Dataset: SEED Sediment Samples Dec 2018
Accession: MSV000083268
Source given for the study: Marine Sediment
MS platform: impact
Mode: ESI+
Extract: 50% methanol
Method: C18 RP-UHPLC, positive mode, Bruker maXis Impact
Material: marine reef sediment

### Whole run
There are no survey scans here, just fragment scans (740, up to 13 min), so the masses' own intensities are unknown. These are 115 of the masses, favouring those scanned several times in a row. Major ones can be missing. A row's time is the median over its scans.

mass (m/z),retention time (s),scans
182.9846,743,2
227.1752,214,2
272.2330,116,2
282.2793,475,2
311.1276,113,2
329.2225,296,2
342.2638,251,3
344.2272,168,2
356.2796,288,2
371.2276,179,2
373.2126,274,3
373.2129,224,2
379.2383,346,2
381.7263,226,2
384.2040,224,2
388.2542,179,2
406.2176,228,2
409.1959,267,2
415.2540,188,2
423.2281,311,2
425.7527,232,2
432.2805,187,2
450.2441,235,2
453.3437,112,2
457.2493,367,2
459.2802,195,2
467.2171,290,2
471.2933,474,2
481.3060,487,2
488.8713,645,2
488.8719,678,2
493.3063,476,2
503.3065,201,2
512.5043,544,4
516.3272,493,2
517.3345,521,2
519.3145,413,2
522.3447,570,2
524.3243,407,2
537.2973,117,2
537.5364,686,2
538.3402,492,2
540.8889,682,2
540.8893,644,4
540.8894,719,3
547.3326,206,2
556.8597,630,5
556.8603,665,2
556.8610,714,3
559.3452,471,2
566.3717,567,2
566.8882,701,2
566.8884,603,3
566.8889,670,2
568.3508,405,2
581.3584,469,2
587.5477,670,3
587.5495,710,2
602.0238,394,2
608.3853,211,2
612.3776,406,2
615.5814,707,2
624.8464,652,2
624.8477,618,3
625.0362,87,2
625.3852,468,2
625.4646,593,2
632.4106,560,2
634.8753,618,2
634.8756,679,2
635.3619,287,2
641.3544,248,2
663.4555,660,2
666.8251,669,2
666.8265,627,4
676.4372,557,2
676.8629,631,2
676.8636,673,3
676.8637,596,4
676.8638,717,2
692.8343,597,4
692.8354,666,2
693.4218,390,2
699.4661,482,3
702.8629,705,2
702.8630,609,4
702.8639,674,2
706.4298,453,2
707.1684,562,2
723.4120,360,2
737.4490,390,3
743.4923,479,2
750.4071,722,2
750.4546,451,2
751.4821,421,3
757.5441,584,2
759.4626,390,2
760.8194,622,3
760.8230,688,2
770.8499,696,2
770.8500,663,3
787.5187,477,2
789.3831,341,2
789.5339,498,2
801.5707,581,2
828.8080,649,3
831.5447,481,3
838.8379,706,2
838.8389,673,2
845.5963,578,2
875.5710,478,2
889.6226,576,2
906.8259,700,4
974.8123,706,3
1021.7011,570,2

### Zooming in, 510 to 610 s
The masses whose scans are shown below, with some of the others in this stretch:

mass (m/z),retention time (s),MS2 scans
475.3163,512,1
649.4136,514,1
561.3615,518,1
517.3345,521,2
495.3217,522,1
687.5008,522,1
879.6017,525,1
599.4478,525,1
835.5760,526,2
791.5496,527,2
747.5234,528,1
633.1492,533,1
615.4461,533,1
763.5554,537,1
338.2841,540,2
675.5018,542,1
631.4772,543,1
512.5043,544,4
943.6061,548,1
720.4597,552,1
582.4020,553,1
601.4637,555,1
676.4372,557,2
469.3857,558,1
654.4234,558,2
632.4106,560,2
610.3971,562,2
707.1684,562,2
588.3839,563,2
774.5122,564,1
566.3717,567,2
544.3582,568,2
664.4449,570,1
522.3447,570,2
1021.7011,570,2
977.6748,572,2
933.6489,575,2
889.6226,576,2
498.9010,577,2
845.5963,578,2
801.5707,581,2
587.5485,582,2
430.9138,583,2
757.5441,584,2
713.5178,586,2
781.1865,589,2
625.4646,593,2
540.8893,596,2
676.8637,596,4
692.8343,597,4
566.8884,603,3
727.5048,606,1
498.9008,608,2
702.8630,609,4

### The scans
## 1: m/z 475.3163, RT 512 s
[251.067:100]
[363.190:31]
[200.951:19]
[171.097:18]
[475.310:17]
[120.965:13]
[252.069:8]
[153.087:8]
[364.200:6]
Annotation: Likely formula C23H49O6P ([M+Na]+, ion C23H49NaO6P+).

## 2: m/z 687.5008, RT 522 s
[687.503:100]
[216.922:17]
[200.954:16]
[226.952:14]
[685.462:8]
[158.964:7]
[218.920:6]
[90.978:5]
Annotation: Likely inorganic or metal-containing ion.

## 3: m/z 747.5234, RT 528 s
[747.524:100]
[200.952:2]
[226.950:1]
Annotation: Tentative composition C38H76NaO12+. A better scan would help confirm this.

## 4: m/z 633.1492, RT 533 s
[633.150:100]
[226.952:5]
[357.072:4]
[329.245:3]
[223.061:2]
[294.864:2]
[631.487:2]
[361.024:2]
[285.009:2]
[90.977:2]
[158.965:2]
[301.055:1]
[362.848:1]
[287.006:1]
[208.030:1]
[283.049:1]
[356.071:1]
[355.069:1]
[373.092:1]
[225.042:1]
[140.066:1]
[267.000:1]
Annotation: Tentative composition C33H31Cl2N4O3S+. A better scan would help confirm this.
Annotated peaks: 633.150 C33H31Cl2N4O3S+ precursor; 373.092 C26H15NS+•; 361.024 C16H11Cl2N4O2+; 355.069 C18H21Cl2OS+; 287.006 C13H13Cl2OS+; 225.042 C10H10ClN2O2+; 223.061 C12H7N4O+; 208.030 C6H11ClN3OS+; 158.965 C4H2ClN3S+•
Chance of each structure for C33H30Cl2N4O3S [M+H]+: Cc1cc(C)c(C2C(C#N)=C(N)N(c3ccc(Cl)c([N+](=O)[O-])c3)C3=C2C(=O)CC(C)(C)C3)cc1CSc1ccc(Cl)cc1: 8%; Cc1cc(CSc2ccc(Cl)cc2)c(C)c(C2C(C#N)=C(N)N(c3cc([N+](=O)[O-])ccc3Cl)C3=C2C(=O)CC(C)(C)C3)c1: 4%; Cc1cc(C)c(C2C(C#N)=C(N)N(c3cc([N+](=O)[O-])ccc3Cl)C3=C2C(=O)CC(C)(C)C3)cc1CSc1ccc(Cl)cc1: 4%; Cc1cc(C)c(C2C(C#N)=C(N)N(c3ccc(Cl)cc3[N+](=O)[O-])C3=C2C(=O)CC(C)(C)C3)cc1CSc1ccc(Cl)cc1: 3%; Cc1cc(CSc2ccc(Cl)cc2)c(C)c(C2C(C#N)=C(N)N(c3ccc(Cl)c([N+](=O)[O-])c3)C3=C2C(=O)CC(C)(C)C3)c1: 3%; not listed: 78%

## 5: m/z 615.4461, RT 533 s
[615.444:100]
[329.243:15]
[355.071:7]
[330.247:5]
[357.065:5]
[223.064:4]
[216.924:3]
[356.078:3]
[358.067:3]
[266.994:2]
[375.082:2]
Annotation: Likely siloxane background ion. A better scan would help confirm this.

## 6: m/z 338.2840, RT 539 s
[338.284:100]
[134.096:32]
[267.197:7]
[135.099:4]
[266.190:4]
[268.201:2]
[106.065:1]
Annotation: Likely CC(C)(C)CC(C)(C)c1ccc(Nc2ccc(C(C)(C)C)cc2)cc1 (C24H35N, [M+H]+).
Annotated peaks: 338.284 C24H36N+ precursor; 267.197 C19H25N+•; 266.190 C19H24N+ (piece *C(C)(C)c1ccc(Nc2ccc(C(C)(C)C)cc2)cc1); 134.096 C9H12N+
Chance of each structure for C24H35N [M+H]+: CC(C)(C)CC(C)(C)c1ccc(Nc2ccc(C(C)(C)C)cc2)cc1: 75%; not listed: 25%

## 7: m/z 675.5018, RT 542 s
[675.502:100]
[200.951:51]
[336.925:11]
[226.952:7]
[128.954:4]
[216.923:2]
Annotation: Likely inorganic or metal-containing ion.

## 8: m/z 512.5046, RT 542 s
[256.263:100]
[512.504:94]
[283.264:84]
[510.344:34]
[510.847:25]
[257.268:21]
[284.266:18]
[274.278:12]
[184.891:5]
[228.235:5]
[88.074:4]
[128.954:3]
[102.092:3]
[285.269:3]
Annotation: Composition C32H66NO3+; not identified further. A better scan would help confirm this.
Annotated peaks: 512.504 C32H66NO3+ precursor; 283.264 C18H35O2+; 256.263 C16H34NO+

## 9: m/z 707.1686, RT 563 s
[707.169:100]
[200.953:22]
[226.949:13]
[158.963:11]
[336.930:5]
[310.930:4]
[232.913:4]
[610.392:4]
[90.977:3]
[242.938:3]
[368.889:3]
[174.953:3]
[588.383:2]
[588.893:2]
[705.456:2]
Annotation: Likely siloxane background ion. A better scan would help confirm this.

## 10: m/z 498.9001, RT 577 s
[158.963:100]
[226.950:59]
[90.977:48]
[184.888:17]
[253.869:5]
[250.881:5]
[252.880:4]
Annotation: Likely salt cluster ion.

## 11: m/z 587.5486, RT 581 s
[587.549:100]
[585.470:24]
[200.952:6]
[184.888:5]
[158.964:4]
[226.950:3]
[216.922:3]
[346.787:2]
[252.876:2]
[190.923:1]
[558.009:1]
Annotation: Likely inorganic or metal-containing ion.

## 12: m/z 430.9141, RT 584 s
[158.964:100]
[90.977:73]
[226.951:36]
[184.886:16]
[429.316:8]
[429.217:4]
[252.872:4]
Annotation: Likely salt cluster ion.

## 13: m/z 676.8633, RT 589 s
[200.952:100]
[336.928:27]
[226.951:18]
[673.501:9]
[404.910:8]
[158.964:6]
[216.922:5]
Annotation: Likely inorganic or metal-containing ion.

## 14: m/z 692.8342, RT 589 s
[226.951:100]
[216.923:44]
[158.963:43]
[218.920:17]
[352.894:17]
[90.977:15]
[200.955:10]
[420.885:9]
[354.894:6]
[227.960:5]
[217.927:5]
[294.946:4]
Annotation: Likely inorganic or metal-containing ion.

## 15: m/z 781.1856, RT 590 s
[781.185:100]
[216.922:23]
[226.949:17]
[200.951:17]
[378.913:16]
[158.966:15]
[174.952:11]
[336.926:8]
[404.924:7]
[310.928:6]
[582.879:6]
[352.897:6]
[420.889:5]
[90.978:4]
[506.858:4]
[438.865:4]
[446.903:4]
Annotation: Likely siloxane background ion. A better scan would help confirm this.

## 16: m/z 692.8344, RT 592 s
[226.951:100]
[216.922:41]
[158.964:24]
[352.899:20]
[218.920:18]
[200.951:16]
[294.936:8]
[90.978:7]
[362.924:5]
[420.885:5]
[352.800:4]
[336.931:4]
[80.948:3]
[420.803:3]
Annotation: Likely inorganic or metal-containing ion.

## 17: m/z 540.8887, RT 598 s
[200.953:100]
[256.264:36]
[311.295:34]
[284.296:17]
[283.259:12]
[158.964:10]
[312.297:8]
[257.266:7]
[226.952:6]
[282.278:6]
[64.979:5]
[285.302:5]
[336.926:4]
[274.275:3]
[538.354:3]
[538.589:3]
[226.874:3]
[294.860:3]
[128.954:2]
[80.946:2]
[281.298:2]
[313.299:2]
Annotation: Likely inorganic or metal-containing ion.

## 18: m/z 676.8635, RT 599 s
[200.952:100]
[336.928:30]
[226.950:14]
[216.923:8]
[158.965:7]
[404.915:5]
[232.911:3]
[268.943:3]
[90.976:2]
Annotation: Likely inorganic or metal-containing ion.

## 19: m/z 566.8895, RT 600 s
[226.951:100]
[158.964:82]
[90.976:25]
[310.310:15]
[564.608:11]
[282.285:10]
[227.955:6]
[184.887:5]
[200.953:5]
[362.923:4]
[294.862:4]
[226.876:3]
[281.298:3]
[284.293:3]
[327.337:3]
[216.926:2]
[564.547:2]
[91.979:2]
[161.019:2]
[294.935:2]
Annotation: Likely salt cluster ion.

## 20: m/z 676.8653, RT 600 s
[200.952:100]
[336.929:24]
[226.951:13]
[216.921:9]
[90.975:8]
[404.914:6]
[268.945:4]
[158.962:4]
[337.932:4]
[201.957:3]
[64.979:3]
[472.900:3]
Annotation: Likely inorganic or metal-containing ion.

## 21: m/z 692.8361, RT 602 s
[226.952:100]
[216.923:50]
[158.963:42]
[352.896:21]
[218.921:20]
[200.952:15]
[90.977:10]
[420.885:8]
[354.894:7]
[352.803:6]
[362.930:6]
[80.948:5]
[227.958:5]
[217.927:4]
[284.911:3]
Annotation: Likely inorganic or metal-containing ion.

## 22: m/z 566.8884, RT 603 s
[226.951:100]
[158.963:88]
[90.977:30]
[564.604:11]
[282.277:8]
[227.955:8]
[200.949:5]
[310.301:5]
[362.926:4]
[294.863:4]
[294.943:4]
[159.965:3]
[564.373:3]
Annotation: Likely salt cluster ion.

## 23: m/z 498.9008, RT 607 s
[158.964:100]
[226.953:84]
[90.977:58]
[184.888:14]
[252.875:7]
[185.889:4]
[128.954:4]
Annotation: Likely salt cluster ion.

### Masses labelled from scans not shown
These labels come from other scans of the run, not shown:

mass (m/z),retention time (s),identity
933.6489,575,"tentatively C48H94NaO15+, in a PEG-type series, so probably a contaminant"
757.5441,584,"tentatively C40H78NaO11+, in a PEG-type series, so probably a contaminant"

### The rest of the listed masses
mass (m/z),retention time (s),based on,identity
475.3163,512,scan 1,probably C23H49O6P [M+Na]+
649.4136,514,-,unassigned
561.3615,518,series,"probably an ethoxylated polymer, in a series 44.026 Da apart in neutral mass"
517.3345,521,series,"probably an ethoxylated polymer, in a series 44.026 Da apart in neutral mass"
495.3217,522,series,"probably an ethoxylated polymer, in a series 44.026 Da apart in neutral mass"
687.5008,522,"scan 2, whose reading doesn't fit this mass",unassigned
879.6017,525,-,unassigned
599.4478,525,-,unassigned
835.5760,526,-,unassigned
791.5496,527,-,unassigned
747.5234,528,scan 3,tentatively C38H76NaO12+
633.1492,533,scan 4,tentatively C33H31Cl2N4O3S+
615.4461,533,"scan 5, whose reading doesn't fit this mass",unassigned
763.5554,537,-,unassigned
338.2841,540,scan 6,"likely CC(C)(C)CC(C)(C)c1ccc(Nc2ccc(C(C)(C)C)cc2)cc1, C24H35N [M+H]+, usually a lab contaminant"
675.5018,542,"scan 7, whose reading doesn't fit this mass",unassigned
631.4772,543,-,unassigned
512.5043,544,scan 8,probably C32H66NO3+
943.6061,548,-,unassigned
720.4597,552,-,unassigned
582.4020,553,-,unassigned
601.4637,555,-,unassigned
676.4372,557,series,"probably an ethoxylated polymer, in a series 44.026 Da apart in neutral mass"
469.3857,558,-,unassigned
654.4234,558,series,"probably an ethoxylated polymer, in a series 44.026 Da apart in neutral mass"
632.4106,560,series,"probably an ethoxylated polymer, in a series 44.026 Da apart in neutral mass"
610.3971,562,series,"probably an ethoxylated polymer, in a series 44.026 Da apart in neutral mass"
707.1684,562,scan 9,probably a siloxane background ion
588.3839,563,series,"probably an ethoxylated polymer, in a series 44.026 Da apart in neutral mass"
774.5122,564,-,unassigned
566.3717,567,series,"probably an ethoxylated polymer, in a series 44.026 Da apart in neutral mass"
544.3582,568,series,"probably an ethoxylated polymer, in a series 44.026 Da apart in neutral mass"
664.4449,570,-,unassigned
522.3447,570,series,"probably an ethoxylated polymer, in a series 44.026 Da apart in neutral mass"
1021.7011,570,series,"probably an ethoxylated polymer, in a series 44.026 Da apart in neutral mass"
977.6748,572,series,"probably an ethoxylated polymer, in a series 44.026 Da apart in neutral mass"
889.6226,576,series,"probably an ethoxylated polymer, in a series 44.026 Da apart in neutral mass"
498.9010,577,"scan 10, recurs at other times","probably a salt cluster ion (perhaps background, or a peak's tail)"
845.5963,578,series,"probably an ethoxylated polymer, in a series 44.026 Da apart in neutral mass"
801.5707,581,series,"probably an ethoxylated polymer, in a series 44.026 Da apart in neutral mass"
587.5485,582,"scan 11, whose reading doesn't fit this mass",unassigned
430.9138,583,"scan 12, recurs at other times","probably a salt cluster ion (perhaps background, or a peak's tail)"
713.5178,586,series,"probably an ethoxylated polymer, in a series 44.026 Da apart in neutral mass"
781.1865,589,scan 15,probably a siloxane background ion
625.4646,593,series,"probably an ethoxylated polymer, in a series 44.026 Da apart in neutral mass"
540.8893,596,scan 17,probably an inorganic or metal-containing ion
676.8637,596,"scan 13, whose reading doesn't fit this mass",unassigned
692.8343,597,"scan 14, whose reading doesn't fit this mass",unassigned
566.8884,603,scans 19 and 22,probably a salt cluster ion
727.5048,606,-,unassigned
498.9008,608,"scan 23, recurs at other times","probably a salt cluster ion (perhaps background, or a peak's tail)"
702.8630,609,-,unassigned